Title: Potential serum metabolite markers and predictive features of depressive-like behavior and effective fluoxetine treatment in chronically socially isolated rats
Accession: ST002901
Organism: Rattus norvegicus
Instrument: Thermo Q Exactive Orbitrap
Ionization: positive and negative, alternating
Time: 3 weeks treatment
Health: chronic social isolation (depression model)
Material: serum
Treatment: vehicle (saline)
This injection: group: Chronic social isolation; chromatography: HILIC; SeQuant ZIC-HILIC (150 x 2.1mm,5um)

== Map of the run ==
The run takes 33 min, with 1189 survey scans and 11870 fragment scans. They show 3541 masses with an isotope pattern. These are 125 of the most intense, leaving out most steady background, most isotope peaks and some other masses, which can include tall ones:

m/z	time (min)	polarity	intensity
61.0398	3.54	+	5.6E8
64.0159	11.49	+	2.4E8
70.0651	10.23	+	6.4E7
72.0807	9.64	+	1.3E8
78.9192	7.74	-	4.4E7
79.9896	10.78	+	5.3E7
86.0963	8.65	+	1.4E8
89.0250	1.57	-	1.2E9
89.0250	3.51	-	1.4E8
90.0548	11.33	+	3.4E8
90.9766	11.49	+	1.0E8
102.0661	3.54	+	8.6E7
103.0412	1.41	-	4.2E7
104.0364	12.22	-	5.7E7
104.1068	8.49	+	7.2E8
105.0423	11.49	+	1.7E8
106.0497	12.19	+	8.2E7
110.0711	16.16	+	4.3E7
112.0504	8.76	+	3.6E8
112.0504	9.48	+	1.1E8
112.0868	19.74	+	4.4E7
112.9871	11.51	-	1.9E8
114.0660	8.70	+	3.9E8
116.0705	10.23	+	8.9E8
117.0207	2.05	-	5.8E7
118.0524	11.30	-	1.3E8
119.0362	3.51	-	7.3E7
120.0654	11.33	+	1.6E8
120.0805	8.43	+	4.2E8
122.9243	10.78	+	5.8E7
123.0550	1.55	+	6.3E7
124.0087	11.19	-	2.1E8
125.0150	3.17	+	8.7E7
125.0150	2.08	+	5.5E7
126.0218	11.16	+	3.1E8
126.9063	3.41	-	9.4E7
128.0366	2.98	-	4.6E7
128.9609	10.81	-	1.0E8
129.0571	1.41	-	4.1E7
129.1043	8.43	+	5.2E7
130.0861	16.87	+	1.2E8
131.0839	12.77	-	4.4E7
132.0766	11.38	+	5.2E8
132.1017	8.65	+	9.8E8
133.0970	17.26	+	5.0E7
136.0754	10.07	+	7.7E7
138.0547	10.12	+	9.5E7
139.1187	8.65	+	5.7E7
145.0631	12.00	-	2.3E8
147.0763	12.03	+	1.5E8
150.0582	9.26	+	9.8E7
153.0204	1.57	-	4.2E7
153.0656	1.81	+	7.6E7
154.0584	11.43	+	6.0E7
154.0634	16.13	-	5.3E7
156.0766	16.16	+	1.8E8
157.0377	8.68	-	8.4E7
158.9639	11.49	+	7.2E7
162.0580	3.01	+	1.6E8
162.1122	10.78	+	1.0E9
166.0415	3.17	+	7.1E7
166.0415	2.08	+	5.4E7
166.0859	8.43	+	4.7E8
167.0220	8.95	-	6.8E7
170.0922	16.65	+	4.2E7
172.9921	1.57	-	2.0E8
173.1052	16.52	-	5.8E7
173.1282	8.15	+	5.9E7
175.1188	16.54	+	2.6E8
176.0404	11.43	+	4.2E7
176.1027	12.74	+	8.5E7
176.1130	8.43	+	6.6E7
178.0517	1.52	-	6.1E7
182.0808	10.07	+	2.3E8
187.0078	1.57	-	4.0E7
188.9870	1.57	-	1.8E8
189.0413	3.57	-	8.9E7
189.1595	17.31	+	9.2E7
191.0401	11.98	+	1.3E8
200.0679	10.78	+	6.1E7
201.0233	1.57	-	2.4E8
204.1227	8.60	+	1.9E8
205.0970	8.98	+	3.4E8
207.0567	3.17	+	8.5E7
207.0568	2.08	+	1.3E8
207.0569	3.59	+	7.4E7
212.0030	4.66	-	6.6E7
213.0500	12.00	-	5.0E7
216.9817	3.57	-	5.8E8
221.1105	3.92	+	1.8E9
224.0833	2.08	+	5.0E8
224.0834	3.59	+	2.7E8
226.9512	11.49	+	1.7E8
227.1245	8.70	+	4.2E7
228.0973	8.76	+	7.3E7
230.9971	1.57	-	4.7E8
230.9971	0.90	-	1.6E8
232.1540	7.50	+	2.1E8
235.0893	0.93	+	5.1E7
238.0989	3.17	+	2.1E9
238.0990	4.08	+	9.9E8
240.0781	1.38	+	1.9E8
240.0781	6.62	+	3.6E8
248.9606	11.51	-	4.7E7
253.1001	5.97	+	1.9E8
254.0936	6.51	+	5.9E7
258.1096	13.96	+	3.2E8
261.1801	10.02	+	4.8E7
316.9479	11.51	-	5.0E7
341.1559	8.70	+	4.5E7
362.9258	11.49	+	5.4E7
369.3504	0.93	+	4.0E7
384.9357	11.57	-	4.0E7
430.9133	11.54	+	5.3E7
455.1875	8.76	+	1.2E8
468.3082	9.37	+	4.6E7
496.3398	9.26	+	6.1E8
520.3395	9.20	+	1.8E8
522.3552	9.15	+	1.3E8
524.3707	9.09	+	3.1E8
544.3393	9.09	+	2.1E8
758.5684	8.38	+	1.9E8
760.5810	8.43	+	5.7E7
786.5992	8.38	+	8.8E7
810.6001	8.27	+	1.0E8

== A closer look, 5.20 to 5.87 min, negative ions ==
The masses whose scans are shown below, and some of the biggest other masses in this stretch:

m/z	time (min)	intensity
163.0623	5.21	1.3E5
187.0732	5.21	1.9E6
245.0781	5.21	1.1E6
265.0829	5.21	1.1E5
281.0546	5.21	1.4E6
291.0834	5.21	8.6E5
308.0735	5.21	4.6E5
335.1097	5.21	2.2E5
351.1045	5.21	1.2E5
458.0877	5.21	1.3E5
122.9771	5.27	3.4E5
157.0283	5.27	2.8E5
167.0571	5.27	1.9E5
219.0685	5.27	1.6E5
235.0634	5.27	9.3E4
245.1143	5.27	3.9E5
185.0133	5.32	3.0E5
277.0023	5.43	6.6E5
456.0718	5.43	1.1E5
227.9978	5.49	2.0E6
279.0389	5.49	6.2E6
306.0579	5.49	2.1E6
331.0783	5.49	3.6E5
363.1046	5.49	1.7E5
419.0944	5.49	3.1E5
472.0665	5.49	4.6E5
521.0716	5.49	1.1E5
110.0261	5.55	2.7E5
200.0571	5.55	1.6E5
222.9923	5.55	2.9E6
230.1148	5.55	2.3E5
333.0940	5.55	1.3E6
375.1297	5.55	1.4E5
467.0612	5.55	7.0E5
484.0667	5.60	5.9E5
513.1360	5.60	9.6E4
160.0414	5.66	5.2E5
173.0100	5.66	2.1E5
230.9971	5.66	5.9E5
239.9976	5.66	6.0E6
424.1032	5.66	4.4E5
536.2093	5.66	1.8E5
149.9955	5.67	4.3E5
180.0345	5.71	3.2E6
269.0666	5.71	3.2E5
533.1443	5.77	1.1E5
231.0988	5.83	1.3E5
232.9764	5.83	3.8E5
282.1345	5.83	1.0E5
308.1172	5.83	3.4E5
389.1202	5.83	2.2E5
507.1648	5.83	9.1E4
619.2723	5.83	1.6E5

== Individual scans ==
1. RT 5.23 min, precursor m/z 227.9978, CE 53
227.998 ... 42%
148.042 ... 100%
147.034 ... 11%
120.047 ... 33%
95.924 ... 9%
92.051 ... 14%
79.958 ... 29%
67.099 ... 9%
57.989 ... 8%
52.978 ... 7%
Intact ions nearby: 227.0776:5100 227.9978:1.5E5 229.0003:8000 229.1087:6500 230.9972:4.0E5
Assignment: Likely formula C8H7NO5S ([M-H]-, ion C8H6NO5S-). Estimated probability 0.88.
Peak assignments: m/z 92.051 C6H6N- loss of C2O5S | m/z 147.034 C8H5NO2-• | m/z 148.042 C8H6NO2- loss of SO3 | m/z 227.998 C8H6NO5S- (precursor)

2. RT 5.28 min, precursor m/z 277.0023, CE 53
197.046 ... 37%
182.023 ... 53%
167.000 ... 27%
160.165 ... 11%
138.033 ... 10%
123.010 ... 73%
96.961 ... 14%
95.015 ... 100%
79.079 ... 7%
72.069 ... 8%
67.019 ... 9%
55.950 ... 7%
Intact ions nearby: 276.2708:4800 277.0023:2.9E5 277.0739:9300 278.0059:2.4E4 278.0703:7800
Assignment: Composition C9H9O8S-; not identified further. Estimated probability 1.00.
Peak assignments: m/z 67.019 C4H3O- | m/z 95.015 C5H3O2- loss of C4H6O6S | m/z 96.961 HO4S- loss of C9H8O4 | m/z 182.023 C8H6O5-• | m/z 197.046 C9H9O5- loss of SO3

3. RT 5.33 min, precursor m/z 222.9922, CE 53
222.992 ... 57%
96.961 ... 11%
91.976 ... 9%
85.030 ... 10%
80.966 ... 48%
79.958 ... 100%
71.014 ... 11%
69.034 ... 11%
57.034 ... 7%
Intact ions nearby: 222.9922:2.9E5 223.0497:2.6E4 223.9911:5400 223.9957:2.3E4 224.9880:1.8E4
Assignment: Reads as inorganic or metal-containing ion. Estimated probability 0.80.

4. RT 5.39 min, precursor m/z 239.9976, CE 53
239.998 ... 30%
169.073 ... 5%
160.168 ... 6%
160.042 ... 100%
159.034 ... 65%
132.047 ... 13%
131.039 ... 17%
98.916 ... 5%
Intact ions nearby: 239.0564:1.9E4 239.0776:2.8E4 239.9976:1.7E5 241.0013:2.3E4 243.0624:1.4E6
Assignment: Ion formula probably C9H6NO5S-. Estimated probability 0.81.
Peak assignments: m/z 131.039 C8H5NO-• | m/z 132.047 C8H6NO- loss of CO4S | m/z 159.034 C9H5NO2-• | m/z 160.042 C9H6NO2- loss of SO3 | m/z 239.998 C9H6NO5S- (precursor)

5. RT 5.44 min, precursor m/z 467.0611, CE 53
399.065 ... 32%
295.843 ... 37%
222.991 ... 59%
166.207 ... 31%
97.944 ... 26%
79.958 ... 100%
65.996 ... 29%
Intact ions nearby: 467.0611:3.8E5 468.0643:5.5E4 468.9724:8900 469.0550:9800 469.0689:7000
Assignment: Reads as inorganic or metal-containing ion. A better scan would help confirm this. Estimated probability 0.78.

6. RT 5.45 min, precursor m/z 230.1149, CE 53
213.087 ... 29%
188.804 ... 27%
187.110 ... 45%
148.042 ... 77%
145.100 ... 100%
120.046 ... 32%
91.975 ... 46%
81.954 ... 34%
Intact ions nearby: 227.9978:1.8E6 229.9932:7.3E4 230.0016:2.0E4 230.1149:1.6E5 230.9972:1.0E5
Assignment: [M-H]- of C9H17N3O4; best candidate, uncertain: N-acetylhomocitrulline, CC(=O)NC(CCCCNC(N)=O)C(=O)O. Estimated probability 0.66. Class: Carboxylic acids and derivatives.
Peak assignments: m/z 120.046 C7H6NO- | m/z 145.100 C6H13N2O2- loss of C3H3NO2 | m/z 148.042 C8H6NO2- | m/z 187.110 C8H15N2O3- loss of HNCO
Chance of each structure for C9H17N3O4 [M-H]-: N-acetylhomocitrulline, CC(=O)NC(CCCCNC(N)=O)C(=O)O, p=66% | other, p=34%

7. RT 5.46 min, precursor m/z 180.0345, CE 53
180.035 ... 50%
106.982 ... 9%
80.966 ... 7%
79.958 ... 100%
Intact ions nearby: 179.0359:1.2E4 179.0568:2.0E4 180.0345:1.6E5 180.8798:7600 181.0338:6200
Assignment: Likely formula C5H11NO4S ([M-H]-, ion C5H10NO4S-). Estimated probability 0.91.
Peak assignments: m/z 80.966 HO3S- loss of C5H9NO | m/z 180.035 C5H10NO4S- (precursor)
Chance of each structure for C5H11NO4S [M-H]-: Acamprosate, CC(=O)NCCCS(=O)(=O)O, p=18% | 2-(propanoylamino)ethanesulfonic acid, CCC(=O)NCCS(=O)(=O)O, p=10% | 2-(2-oxopropylamino)ethanesulfonic acid, CC(=O)CNCCS(=O)(=O)O, p=5% | other, p=67%

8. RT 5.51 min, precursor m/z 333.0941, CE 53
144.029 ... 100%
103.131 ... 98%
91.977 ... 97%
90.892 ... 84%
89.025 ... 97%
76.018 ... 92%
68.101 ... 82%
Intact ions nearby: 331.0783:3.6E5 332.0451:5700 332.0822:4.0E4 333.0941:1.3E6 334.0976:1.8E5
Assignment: Composition C12H17N2O9-; not identified further. A better scan would help confirm this. Much of the strong signal is not assigned to this ion.

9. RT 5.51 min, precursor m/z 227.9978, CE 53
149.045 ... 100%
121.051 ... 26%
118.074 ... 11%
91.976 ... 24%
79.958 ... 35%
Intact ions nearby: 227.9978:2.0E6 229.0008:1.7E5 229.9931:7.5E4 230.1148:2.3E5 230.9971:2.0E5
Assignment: Ion formula probably C8H6NO5S-. A better scan would help confirm this. Much of the strong signal is not assigned to this ion.

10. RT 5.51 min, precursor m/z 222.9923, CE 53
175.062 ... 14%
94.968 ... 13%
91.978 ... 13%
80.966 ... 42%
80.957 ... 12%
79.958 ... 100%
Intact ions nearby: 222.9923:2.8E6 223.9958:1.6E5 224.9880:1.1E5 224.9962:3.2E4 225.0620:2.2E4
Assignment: Reads as inorganic or metal-containing ion. Estimated probability 0.80.

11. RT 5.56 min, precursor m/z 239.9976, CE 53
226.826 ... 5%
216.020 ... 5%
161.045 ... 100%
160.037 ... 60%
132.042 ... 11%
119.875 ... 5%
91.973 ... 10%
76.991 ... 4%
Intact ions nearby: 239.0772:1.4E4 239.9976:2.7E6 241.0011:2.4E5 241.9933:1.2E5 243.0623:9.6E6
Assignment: Ion formula probably C9H6NO5S-. A better scan would help confirm this. Much of the strong signal is not assigned to this ion.

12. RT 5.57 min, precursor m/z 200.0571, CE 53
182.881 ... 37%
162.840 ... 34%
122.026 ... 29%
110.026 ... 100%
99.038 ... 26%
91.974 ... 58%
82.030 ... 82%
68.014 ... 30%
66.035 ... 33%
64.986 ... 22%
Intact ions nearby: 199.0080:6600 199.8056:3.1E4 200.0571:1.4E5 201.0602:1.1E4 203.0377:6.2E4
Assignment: Unknown.

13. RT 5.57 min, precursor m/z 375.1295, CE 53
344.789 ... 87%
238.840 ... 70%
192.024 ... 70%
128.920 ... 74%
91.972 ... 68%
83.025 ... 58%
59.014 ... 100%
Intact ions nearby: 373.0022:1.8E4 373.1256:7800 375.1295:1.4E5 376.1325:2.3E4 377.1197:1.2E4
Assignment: Ion formula probably C16H23O10-. A better scan would help confirm this. Much of the strong signal is not assigned to this ion.

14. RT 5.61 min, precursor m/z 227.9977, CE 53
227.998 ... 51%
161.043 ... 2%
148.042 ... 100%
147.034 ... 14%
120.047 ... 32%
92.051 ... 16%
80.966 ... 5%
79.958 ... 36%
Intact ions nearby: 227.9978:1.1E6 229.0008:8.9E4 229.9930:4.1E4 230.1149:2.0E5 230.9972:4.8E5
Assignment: Likely formula C8H7NO5S ([M-H]-, ion C8H6NO5S-). Estimated probability 0.89.
Peak assignments: m/z 80.966 HO3S- loss of C8H5NO2 | m/z 92.051 C6H6N- loss of C2O5S | m/z 120.047 C7H6NO- loss of CO4S | m/z 147.034 C8H5NO2-• | m/z 148.042 C8H6NO2- loss of SO3 | m/z 227.998 C8H6NO5S- (precursor)

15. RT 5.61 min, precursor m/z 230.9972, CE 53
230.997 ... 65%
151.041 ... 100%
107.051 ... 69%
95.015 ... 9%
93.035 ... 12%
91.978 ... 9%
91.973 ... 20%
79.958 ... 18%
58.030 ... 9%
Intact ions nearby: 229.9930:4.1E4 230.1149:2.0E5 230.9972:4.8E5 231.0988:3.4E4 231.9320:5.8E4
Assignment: Likely formula C8H8O6S ([M-H]-, ion C8H7O6S-). Estimated probability 0.88.
Peak assignments: m/z 93.035 C6H5O- loss of C2H2O5S | m/z 95.015 C5H3O2- loss of C3H4O4S | m/z 107.051 C7H7O- loss of CO5S | m/z 151.041 C8H7O3- loss of SO3 | m/z 230.997 C8H7O6S- (precursor)
Chance of each structure for C8H8O6S [M-H]-: 2-[4-(sulfooxy)phenyl]acetic acid, O=C(O)Cc1ccc(OS(=O)(=O)O)cc1, p=50% | other, p=50%

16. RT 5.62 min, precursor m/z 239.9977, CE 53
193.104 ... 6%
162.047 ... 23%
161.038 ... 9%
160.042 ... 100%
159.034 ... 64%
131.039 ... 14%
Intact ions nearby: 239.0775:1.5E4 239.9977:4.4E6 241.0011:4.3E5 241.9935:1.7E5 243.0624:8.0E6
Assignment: Ion formula probably C9H6NO5S-. Estimated probability 0.81.
Peak assignments: m/z 159.034 C9H5NO2-• | m/z 160.042 C9H6NO2- loss of SO3

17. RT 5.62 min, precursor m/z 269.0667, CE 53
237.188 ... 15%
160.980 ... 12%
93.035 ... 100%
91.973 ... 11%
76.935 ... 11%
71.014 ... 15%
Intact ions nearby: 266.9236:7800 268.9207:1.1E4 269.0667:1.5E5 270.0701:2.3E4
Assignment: Composition C12H13O7-; not identified further. A better scan would help confirm this. Estimated probability 0.92.
Peak assignments: m/z 71.014 C3H3O2- loss of C9H10O5 | m/z 93.035 C6H5O- loss of C6H8O6

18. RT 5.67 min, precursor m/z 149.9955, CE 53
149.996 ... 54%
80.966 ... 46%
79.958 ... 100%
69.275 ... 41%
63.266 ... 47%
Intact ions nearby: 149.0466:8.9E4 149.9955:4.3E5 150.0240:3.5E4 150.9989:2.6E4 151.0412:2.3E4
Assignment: Reads as inorganic or metal-containing ion. A better scan would help confirm this. Estimated probability 0.78.

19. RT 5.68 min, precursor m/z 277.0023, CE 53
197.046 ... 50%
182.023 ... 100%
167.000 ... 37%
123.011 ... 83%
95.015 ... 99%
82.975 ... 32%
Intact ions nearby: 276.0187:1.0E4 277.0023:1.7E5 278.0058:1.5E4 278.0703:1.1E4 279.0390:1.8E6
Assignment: Composition C9H9O8S-; not identified further. Estimated probability 1.00.
Peak assignments: m/z 95.015 C5H3O2- loss of C4H6O6S | m/z 182.023 C8H6O5-• | m/z 197.046 C9H9O5- loss of SO3

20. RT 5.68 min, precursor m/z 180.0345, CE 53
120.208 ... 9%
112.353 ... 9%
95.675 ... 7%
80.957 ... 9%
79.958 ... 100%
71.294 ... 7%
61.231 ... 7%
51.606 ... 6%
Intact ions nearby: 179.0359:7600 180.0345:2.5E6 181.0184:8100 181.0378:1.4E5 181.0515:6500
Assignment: Reads as inorganic or metal-containing ion. A better scan would help confirm this. Estimated probability 0.78.

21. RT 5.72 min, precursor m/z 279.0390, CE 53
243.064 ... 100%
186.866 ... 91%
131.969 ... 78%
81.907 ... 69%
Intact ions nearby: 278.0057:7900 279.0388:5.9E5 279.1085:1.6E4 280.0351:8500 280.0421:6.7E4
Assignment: Reads as inorganic or metal-containing ion. Estimated probability 0.65.

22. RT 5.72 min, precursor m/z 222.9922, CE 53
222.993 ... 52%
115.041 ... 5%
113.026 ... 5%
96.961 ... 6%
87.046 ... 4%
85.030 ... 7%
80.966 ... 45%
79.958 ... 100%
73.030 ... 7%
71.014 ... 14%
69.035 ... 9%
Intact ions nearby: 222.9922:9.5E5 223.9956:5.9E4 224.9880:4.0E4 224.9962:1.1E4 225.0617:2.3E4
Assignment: Likely formula C6H8O7S ([M-H]-, ion C6H7O7S-). Estimated probability 0.99.
Peak assignments: m/z 69.035 C4H5O- loss of C2H2O6S | m/z 71.014 C3H3O2- loss of C3H4O5S | m/z 73.030 C3H5O2- loss of C3H2O5S | m/z 80.966 HO3S- loss of C6H6O4 | m/z 85.030 C4H5O2- loss of C2H2O5S | m/z 96.961 HO4S- loss of C6H6O3 | m/z 115.041 C5H7O3- loss of CO4S | m/z 222.993 C6H7O7S- (precursor)

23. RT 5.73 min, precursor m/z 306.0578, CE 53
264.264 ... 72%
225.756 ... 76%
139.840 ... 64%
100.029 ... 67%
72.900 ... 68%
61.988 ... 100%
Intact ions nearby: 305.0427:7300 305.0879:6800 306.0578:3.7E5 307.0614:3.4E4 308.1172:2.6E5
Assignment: Reads as inorganic or metal-containing ion. Estimated probability 0.65.

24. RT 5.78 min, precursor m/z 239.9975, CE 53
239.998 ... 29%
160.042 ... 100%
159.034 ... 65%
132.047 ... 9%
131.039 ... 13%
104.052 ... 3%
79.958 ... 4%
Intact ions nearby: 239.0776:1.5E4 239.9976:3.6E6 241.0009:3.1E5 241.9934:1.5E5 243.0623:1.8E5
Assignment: Ion formula probably C9H6NO5S-. Estimated probability 0.81.
Peak assignments: m/z 131.039 C8H5NO-• | m/z 132.047 C8H6NO- loss of CO4S | m/z 159.034 C9H5NO2-• | m/z 160.042 C9H6NO2- loss of SO3 | m/z 239.998 C9H6NO5S- (precursor)

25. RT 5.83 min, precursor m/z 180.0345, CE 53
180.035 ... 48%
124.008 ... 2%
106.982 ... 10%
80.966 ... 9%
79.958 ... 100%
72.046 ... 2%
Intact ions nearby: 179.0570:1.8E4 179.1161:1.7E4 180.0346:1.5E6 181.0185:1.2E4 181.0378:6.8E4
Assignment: Reads as inorganic or metal-containing ion. Estimated probability 0.80.

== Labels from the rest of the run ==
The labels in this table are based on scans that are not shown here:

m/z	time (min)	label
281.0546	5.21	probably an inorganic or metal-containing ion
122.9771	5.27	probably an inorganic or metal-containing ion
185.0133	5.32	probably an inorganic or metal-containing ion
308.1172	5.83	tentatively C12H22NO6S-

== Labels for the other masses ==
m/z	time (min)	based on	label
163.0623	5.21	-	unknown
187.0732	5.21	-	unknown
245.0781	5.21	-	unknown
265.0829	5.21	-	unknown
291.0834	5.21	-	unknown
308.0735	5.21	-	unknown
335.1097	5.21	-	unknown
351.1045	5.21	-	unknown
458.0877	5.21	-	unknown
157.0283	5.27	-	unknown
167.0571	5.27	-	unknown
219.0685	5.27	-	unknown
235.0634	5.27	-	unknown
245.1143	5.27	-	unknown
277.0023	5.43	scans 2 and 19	C9H9O8S-
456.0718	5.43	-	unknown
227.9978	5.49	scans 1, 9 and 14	probably C8H7NO5S [M-H]-
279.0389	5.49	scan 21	probably an inorganic or metal-containing ion
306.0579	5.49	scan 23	probably an inorganic or metal-containing ion
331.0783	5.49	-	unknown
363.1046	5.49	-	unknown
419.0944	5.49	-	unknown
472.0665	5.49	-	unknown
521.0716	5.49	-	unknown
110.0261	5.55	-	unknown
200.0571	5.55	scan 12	unknown
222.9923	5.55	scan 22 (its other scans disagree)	probably C6H8O7S [M-H]-
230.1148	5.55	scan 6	tentatively N-acetylhomocitrulline, C9H17N3O4 [M-H]-
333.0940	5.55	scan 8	probably C12H17N2O9- (the spectrum may be mixed)
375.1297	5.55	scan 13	tentatively C16H23O10- (the spectrum may be mixed)
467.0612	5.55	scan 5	probably an inorganic or metal-containing ion
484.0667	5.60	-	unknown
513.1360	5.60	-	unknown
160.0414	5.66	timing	probably an in-source fragment of the molecule that gives 239.9976 (tentatively C9H6NO5S-)
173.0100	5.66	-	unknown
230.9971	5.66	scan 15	probably C8H8O6S [M-H]-
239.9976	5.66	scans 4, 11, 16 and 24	tentatively C9H6NO5S-
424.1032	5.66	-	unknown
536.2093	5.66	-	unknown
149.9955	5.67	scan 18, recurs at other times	probably an inorganic or metal-containing ion (perhaps background, or a peak's tail)
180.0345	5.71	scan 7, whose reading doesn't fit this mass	unknown
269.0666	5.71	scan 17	probably C12H13O7-
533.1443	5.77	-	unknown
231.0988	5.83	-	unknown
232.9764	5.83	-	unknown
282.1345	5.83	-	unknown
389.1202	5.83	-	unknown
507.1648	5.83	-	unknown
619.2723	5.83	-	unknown